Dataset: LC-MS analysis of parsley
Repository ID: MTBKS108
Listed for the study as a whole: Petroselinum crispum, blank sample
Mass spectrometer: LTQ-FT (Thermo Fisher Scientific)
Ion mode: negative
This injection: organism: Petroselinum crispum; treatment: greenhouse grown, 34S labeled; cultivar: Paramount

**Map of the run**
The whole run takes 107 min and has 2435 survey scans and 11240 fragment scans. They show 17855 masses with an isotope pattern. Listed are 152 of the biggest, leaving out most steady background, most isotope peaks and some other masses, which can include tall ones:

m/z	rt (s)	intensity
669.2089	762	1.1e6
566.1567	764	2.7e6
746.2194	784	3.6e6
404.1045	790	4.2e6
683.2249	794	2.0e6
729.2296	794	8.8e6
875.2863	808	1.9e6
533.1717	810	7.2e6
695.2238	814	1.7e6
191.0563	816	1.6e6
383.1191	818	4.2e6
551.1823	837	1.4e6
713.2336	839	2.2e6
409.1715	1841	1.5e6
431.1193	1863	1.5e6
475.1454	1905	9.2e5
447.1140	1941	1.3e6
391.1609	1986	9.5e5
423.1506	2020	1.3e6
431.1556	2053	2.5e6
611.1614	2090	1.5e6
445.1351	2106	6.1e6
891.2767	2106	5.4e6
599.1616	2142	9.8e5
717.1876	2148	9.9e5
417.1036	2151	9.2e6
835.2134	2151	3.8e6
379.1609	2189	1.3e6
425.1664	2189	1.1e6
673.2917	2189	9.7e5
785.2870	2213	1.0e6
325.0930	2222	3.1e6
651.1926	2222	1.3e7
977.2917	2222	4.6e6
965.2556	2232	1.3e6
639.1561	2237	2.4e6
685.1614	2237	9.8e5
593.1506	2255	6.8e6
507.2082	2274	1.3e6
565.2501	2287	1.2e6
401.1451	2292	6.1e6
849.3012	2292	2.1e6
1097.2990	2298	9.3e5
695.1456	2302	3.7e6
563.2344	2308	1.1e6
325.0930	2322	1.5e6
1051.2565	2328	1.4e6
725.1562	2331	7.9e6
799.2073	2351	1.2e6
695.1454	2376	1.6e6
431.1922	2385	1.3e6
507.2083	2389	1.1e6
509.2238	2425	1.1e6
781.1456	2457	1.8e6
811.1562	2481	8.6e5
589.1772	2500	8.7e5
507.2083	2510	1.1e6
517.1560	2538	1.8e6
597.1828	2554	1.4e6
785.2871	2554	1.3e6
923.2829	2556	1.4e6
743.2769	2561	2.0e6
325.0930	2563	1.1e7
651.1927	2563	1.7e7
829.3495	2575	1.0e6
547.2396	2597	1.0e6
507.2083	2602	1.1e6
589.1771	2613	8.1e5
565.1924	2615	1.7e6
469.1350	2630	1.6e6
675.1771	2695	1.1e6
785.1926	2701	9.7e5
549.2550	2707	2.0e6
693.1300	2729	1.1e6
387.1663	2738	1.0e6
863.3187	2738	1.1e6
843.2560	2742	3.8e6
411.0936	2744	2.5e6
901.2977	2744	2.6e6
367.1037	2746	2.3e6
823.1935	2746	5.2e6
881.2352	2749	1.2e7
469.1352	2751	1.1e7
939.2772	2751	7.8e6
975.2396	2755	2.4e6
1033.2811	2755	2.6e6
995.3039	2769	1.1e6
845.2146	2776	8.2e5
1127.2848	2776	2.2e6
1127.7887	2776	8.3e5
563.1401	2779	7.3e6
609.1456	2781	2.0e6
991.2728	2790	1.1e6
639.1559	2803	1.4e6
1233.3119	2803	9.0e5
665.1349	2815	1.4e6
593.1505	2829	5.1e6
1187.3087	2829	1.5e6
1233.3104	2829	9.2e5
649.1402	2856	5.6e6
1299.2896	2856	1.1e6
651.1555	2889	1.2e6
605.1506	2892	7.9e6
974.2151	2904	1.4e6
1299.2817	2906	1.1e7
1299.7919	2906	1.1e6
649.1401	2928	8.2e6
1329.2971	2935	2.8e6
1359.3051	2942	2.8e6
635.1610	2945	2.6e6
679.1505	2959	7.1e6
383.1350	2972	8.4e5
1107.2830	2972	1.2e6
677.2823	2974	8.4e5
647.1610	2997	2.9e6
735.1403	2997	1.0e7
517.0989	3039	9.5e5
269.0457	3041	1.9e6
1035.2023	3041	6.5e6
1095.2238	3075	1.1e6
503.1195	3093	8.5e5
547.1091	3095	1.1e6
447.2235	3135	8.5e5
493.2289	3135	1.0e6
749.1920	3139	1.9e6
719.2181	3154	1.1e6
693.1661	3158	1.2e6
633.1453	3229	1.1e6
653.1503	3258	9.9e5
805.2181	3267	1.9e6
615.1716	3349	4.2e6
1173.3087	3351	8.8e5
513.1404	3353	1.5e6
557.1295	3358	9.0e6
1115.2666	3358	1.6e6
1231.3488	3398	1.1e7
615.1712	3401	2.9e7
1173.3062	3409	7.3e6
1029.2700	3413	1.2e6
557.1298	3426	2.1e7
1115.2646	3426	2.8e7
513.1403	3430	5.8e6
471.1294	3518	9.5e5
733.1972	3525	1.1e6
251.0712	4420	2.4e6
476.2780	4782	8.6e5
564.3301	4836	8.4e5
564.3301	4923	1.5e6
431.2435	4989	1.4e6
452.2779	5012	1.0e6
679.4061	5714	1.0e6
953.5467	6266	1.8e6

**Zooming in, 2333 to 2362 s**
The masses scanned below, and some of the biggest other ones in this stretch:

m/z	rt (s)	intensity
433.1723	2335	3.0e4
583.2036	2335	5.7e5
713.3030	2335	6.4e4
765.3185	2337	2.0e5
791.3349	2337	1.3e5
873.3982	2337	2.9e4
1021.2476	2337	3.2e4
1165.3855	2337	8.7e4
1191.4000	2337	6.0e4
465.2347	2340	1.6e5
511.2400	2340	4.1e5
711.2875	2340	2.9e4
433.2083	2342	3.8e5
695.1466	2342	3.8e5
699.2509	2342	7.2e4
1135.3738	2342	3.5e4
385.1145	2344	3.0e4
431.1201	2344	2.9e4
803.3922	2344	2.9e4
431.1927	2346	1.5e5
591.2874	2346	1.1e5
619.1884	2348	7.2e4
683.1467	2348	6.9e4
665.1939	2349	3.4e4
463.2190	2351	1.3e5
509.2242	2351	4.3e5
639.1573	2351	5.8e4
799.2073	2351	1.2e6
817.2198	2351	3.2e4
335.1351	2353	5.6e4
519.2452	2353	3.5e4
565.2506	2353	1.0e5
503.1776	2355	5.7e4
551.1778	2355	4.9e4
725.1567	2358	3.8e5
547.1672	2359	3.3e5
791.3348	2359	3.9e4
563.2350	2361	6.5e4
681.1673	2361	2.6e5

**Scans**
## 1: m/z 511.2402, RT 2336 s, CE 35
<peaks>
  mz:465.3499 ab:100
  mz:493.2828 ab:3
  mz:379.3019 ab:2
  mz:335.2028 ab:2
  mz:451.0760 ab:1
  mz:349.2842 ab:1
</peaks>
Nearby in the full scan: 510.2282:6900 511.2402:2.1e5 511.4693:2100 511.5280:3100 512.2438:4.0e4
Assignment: Tentative composition C22H39O13-. A better scan would help confirm this. Much of the strong signal is not assigned to this ion.

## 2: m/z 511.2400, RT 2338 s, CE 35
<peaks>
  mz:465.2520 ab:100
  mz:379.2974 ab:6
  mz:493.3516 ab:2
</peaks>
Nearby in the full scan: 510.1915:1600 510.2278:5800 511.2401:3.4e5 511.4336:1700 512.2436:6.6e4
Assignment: Ion formula C22H39O13-; adduct and structure open. A better scan would help confirm this. Much of the strong signal is not assigned to this ion.

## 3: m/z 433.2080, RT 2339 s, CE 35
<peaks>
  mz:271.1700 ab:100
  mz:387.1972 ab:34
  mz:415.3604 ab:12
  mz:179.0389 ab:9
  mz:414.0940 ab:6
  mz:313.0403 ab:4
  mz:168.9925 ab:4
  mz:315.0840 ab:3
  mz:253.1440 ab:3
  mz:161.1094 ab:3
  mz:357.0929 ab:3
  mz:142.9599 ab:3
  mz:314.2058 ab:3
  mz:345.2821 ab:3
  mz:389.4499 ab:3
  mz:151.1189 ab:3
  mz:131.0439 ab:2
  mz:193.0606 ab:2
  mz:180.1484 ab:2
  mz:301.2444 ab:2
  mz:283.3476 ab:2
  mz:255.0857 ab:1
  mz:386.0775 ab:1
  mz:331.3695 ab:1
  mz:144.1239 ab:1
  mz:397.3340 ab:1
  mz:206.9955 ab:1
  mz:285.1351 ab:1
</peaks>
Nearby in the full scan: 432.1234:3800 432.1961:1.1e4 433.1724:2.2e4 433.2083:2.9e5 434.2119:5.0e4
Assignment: Tentative composition C20H33O10-.
Peak formulas, by exact mass: 271.1700 C18H23O2-

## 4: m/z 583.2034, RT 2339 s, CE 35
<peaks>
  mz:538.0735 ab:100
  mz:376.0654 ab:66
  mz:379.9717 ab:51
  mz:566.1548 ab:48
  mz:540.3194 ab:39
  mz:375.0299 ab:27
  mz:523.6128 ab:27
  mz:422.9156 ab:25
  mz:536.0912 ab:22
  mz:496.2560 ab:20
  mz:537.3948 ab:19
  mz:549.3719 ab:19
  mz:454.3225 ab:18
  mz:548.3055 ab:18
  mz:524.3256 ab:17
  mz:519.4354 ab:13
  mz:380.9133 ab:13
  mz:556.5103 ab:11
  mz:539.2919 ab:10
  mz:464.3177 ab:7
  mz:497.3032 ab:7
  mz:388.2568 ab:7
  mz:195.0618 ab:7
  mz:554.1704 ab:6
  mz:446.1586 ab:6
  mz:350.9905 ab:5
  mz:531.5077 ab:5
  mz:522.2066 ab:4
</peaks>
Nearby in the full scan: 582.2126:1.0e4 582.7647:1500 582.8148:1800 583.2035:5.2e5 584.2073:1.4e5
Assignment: Tentative composition C27H35O14-. Much of the strong signal is not assigned to this ion.

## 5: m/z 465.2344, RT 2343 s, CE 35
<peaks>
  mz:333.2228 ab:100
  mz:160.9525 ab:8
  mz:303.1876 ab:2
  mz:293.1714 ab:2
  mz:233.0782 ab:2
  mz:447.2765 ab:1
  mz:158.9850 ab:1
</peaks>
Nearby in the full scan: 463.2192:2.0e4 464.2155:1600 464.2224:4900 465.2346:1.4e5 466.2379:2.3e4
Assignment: Tentative composition C21H37O11-. This ion alone may not settle the call. Much of the strong signal is not assigned to this ion.

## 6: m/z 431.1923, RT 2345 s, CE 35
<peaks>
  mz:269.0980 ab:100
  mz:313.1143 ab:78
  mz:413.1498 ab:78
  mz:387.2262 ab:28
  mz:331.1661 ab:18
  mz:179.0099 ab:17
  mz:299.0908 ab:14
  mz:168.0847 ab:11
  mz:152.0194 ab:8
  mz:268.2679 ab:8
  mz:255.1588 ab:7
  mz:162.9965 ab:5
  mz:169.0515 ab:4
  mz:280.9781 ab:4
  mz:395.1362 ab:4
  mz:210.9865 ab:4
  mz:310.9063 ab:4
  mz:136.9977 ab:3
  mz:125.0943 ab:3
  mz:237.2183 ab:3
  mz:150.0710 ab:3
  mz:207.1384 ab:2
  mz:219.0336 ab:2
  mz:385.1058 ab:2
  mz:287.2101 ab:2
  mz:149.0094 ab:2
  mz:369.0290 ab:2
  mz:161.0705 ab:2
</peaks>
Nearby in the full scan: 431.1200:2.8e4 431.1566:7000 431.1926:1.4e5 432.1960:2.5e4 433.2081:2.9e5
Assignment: Tentative composition C20H31O10-. A better scan would help confirm this. Much of the strong signal is not assigned to this ion.

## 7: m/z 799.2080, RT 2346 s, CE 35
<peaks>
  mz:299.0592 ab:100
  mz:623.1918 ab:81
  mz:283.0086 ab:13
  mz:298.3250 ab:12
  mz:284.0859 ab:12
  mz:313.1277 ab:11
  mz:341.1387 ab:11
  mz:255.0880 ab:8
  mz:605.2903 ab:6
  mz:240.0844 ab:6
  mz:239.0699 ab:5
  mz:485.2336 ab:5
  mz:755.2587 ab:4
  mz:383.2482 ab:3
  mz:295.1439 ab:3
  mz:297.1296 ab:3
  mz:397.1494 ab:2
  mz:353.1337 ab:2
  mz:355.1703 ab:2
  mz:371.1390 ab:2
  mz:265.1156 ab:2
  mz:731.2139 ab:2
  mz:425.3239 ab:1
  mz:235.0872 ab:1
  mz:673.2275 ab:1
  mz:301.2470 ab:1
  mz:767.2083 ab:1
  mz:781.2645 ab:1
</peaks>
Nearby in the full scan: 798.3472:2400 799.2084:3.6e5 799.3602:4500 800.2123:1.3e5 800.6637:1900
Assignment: Tentative composition C38H39O19-.

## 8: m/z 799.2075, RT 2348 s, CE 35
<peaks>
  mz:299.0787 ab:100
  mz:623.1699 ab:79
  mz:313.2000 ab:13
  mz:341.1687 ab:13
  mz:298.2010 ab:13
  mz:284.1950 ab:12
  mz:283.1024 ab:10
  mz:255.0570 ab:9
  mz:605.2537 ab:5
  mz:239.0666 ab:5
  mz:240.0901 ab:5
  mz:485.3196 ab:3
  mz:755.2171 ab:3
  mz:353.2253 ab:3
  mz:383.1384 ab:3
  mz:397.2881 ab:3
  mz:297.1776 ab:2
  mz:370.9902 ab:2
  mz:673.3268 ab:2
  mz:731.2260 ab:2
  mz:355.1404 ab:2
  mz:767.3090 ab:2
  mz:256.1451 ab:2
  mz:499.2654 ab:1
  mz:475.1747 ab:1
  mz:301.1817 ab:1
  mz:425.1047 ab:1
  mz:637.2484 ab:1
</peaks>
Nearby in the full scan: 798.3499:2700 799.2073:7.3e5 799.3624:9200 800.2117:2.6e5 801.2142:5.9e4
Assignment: Tentative composition C38H39O19-. A better scan would help confirm this.

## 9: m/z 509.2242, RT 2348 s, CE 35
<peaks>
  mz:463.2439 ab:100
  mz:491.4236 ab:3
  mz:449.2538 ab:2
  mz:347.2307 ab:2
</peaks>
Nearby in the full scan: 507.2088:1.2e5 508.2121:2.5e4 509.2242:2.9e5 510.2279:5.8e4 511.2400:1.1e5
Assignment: Tentative composition C22H37O13-. A better scan would help confirm this. Much of the strong signal is not assigned to this ion.

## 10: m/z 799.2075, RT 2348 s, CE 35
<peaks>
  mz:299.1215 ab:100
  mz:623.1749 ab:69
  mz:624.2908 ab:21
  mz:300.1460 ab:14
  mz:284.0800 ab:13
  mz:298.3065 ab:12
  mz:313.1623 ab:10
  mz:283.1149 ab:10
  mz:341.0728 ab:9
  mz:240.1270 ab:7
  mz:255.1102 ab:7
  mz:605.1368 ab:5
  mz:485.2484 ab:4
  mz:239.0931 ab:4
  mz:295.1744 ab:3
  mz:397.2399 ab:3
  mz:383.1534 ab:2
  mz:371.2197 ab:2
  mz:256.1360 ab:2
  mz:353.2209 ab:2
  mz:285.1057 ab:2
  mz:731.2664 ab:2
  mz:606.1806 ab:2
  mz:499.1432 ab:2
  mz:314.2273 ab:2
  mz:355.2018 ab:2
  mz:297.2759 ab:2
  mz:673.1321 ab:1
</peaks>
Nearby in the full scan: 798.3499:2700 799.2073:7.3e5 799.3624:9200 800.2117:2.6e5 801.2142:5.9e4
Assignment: Tentative composition C38H39O19-. A better scan would help confirm this. Much of the strong signal is not assigned to this ion.

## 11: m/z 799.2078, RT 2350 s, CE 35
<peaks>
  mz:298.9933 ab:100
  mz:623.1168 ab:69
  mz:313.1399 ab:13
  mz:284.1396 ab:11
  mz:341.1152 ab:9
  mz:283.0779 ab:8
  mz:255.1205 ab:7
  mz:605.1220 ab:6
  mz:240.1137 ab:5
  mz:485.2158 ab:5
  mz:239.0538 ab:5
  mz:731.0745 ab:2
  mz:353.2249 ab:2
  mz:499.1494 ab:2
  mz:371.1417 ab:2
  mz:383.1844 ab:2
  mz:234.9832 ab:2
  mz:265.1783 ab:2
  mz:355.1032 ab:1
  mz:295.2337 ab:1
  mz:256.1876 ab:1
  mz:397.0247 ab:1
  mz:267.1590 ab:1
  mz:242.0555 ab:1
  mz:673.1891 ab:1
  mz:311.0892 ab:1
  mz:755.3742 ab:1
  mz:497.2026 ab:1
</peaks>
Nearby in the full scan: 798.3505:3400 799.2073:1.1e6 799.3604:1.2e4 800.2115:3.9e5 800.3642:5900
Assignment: Tentative composition C38H39O19-. A better scan would help confirm this. Much of the strong signal is not assigned to this ion.

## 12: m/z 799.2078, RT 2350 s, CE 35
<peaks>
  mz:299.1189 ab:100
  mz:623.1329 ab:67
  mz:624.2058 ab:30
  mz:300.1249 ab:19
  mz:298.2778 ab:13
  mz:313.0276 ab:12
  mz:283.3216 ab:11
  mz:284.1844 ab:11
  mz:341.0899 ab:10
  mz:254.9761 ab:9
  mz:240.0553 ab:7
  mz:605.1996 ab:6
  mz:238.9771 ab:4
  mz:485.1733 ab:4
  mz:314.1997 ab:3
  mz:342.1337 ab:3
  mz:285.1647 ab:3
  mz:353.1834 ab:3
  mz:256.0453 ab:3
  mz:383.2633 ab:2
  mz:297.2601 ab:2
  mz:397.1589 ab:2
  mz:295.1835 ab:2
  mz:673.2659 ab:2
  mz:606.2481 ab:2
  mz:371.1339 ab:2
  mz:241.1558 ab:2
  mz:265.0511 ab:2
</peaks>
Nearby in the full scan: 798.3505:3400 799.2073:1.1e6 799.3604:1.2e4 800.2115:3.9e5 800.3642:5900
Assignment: Tentative composition C38H39O19-. A better scan would help confirm this. Much of the strong signal is not assigned to this ion.

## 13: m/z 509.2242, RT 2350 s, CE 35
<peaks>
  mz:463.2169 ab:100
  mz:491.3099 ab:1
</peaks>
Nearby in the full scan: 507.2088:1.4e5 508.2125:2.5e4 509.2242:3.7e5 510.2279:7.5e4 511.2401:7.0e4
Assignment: Tentative composition C22H37O13-.
Peak formulas, by exact mass: 463.2169 C21H35O11- (loss of CH2O2)

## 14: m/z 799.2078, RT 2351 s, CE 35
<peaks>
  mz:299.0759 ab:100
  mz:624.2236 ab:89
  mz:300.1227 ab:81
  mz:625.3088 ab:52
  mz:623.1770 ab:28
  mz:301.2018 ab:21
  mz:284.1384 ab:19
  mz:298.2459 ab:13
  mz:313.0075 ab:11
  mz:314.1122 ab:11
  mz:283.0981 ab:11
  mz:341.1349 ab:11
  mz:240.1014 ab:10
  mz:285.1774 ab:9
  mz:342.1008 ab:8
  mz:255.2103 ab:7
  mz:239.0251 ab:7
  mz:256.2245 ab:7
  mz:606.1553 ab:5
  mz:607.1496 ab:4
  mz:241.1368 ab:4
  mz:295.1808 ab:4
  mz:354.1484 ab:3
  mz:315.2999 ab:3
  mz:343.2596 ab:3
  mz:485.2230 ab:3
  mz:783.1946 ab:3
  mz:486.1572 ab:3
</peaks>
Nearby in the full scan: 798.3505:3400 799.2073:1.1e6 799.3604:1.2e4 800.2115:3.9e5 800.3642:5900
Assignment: Tentative composition C38H39O19-. A better scan would help confirm this.
Peak formulas, by exact mass: 240.1014 C12H16O5-•; 283.0981 C17H15O4-; 300.1227 C14H20O7-•; 341.1349 C27H17-; 607.1496 C24H31O18- (loss of C14H8O); 623.1770 C32H31O13- (loss of C6H8O6); 624.2236 C33H36O12-•

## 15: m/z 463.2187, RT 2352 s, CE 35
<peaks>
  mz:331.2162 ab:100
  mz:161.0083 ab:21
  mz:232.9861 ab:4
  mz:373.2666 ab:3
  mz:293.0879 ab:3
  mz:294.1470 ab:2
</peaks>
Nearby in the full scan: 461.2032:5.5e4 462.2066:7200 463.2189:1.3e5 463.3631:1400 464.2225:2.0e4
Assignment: Tentative composition C21H35O11-. This ion alone may not settle the call. Much of the strong signal is not assigned to this ion.

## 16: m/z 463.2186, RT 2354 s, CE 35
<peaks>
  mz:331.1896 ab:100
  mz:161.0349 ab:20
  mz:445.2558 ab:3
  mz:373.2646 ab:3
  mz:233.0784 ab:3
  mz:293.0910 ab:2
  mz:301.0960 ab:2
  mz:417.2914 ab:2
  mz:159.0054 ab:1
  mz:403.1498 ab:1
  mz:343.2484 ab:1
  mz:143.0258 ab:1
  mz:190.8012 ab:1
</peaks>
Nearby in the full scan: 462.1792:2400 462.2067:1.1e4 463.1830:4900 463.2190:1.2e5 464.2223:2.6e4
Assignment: Tentative composition C21H35O11-. This ion alone may not settle the call.

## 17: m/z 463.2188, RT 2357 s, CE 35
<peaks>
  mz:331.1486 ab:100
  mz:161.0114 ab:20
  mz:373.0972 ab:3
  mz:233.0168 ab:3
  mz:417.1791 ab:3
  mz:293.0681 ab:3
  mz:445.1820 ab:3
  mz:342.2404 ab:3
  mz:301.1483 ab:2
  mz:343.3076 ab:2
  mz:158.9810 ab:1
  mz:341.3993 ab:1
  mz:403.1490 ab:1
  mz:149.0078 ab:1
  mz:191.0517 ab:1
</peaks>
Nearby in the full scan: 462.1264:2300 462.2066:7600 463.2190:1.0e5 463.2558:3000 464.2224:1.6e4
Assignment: Tentative composition C21H35O11-. This ion alone may not settle the call. Much of the strong signal is not assigned to this ion.

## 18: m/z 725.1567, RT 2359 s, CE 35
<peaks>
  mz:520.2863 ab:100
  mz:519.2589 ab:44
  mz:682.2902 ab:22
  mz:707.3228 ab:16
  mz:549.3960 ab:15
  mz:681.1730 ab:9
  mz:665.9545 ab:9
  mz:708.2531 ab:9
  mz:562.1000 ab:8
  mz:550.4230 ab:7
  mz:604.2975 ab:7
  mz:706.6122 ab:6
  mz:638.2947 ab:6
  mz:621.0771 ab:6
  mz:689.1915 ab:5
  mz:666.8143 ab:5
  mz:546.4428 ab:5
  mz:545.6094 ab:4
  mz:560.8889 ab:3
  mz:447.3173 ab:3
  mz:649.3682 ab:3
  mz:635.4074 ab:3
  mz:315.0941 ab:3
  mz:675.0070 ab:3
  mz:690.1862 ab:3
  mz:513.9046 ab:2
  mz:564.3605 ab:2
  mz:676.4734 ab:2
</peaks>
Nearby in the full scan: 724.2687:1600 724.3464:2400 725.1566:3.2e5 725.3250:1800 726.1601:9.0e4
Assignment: Tentative composition C31H33O20-. Much of the strong signal is not assigned to this ion.

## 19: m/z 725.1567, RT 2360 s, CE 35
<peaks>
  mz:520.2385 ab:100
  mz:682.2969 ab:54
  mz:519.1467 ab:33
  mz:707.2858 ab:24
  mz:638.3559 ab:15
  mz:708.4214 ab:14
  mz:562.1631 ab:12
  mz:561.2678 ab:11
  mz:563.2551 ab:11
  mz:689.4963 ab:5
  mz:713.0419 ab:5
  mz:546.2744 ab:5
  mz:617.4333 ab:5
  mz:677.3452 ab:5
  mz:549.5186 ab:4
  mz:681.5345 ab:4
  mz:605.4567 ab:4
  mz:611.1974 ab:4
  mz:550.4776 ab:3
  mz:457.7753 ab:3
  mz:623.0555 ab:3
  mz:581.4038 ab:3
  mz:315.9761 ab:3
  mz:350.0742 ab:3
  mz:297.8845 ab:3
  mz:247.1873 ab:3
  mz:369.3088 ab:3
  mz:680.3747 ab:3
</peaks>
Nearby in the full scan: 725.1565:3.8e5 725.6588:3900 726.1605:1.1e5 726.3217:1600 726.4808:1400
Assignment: Tentative composition C31H33O20-. A better scan would help confirm this. Much of the strong signal is not assigned to this ion.

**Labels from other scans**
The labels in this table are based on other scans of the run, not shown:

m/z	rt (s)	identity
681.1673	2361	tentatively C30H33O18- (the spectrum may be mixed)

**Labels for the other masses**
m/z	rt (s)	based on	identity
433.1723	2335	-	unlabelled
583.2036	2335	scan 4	tentatively C27H35O14- (the spectrum may be mixed)
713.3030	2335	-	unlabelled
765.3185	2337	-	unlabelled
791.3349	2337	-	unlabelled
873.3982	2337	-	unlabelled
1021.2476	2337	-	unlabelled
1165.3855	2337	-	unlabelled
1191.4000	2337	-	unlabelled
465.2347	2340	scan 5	tentatively C21H37O11- (the spectrum may be mixed)
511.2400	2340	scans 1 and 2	tentatively C22H39O13- (the spectrum may be mixed)
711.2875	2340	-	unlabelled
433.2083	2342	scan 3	tentatively C20H33O10-
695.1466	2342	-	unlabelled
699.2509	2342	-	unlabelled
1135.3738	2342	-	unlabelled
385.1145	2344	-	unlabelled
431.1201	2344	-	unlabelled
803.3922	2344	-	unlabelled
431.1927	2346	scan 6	tentatively C20H31O10- (the spectrum may be mixed)
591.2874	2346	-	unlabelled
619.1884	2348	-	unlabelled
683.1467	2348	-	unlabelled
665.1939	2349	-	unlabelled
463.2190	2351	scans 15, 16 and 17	tentatively C21H35O11- (the spectrum may be mixed)
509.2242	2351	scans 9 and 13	tentatively C22H37O13- (the spectrum may be mixed)
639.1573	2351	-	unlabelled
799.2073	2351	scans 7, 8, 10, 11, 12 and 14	tentatively C38H39O19-
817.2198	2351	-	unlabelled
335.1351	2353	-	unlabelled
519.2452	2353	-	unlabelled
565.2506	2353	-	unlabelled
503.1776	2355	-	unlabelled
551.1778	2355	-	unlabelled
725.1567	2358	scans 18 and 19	tentatively C31H33O20- (the spectrum may be mixed)
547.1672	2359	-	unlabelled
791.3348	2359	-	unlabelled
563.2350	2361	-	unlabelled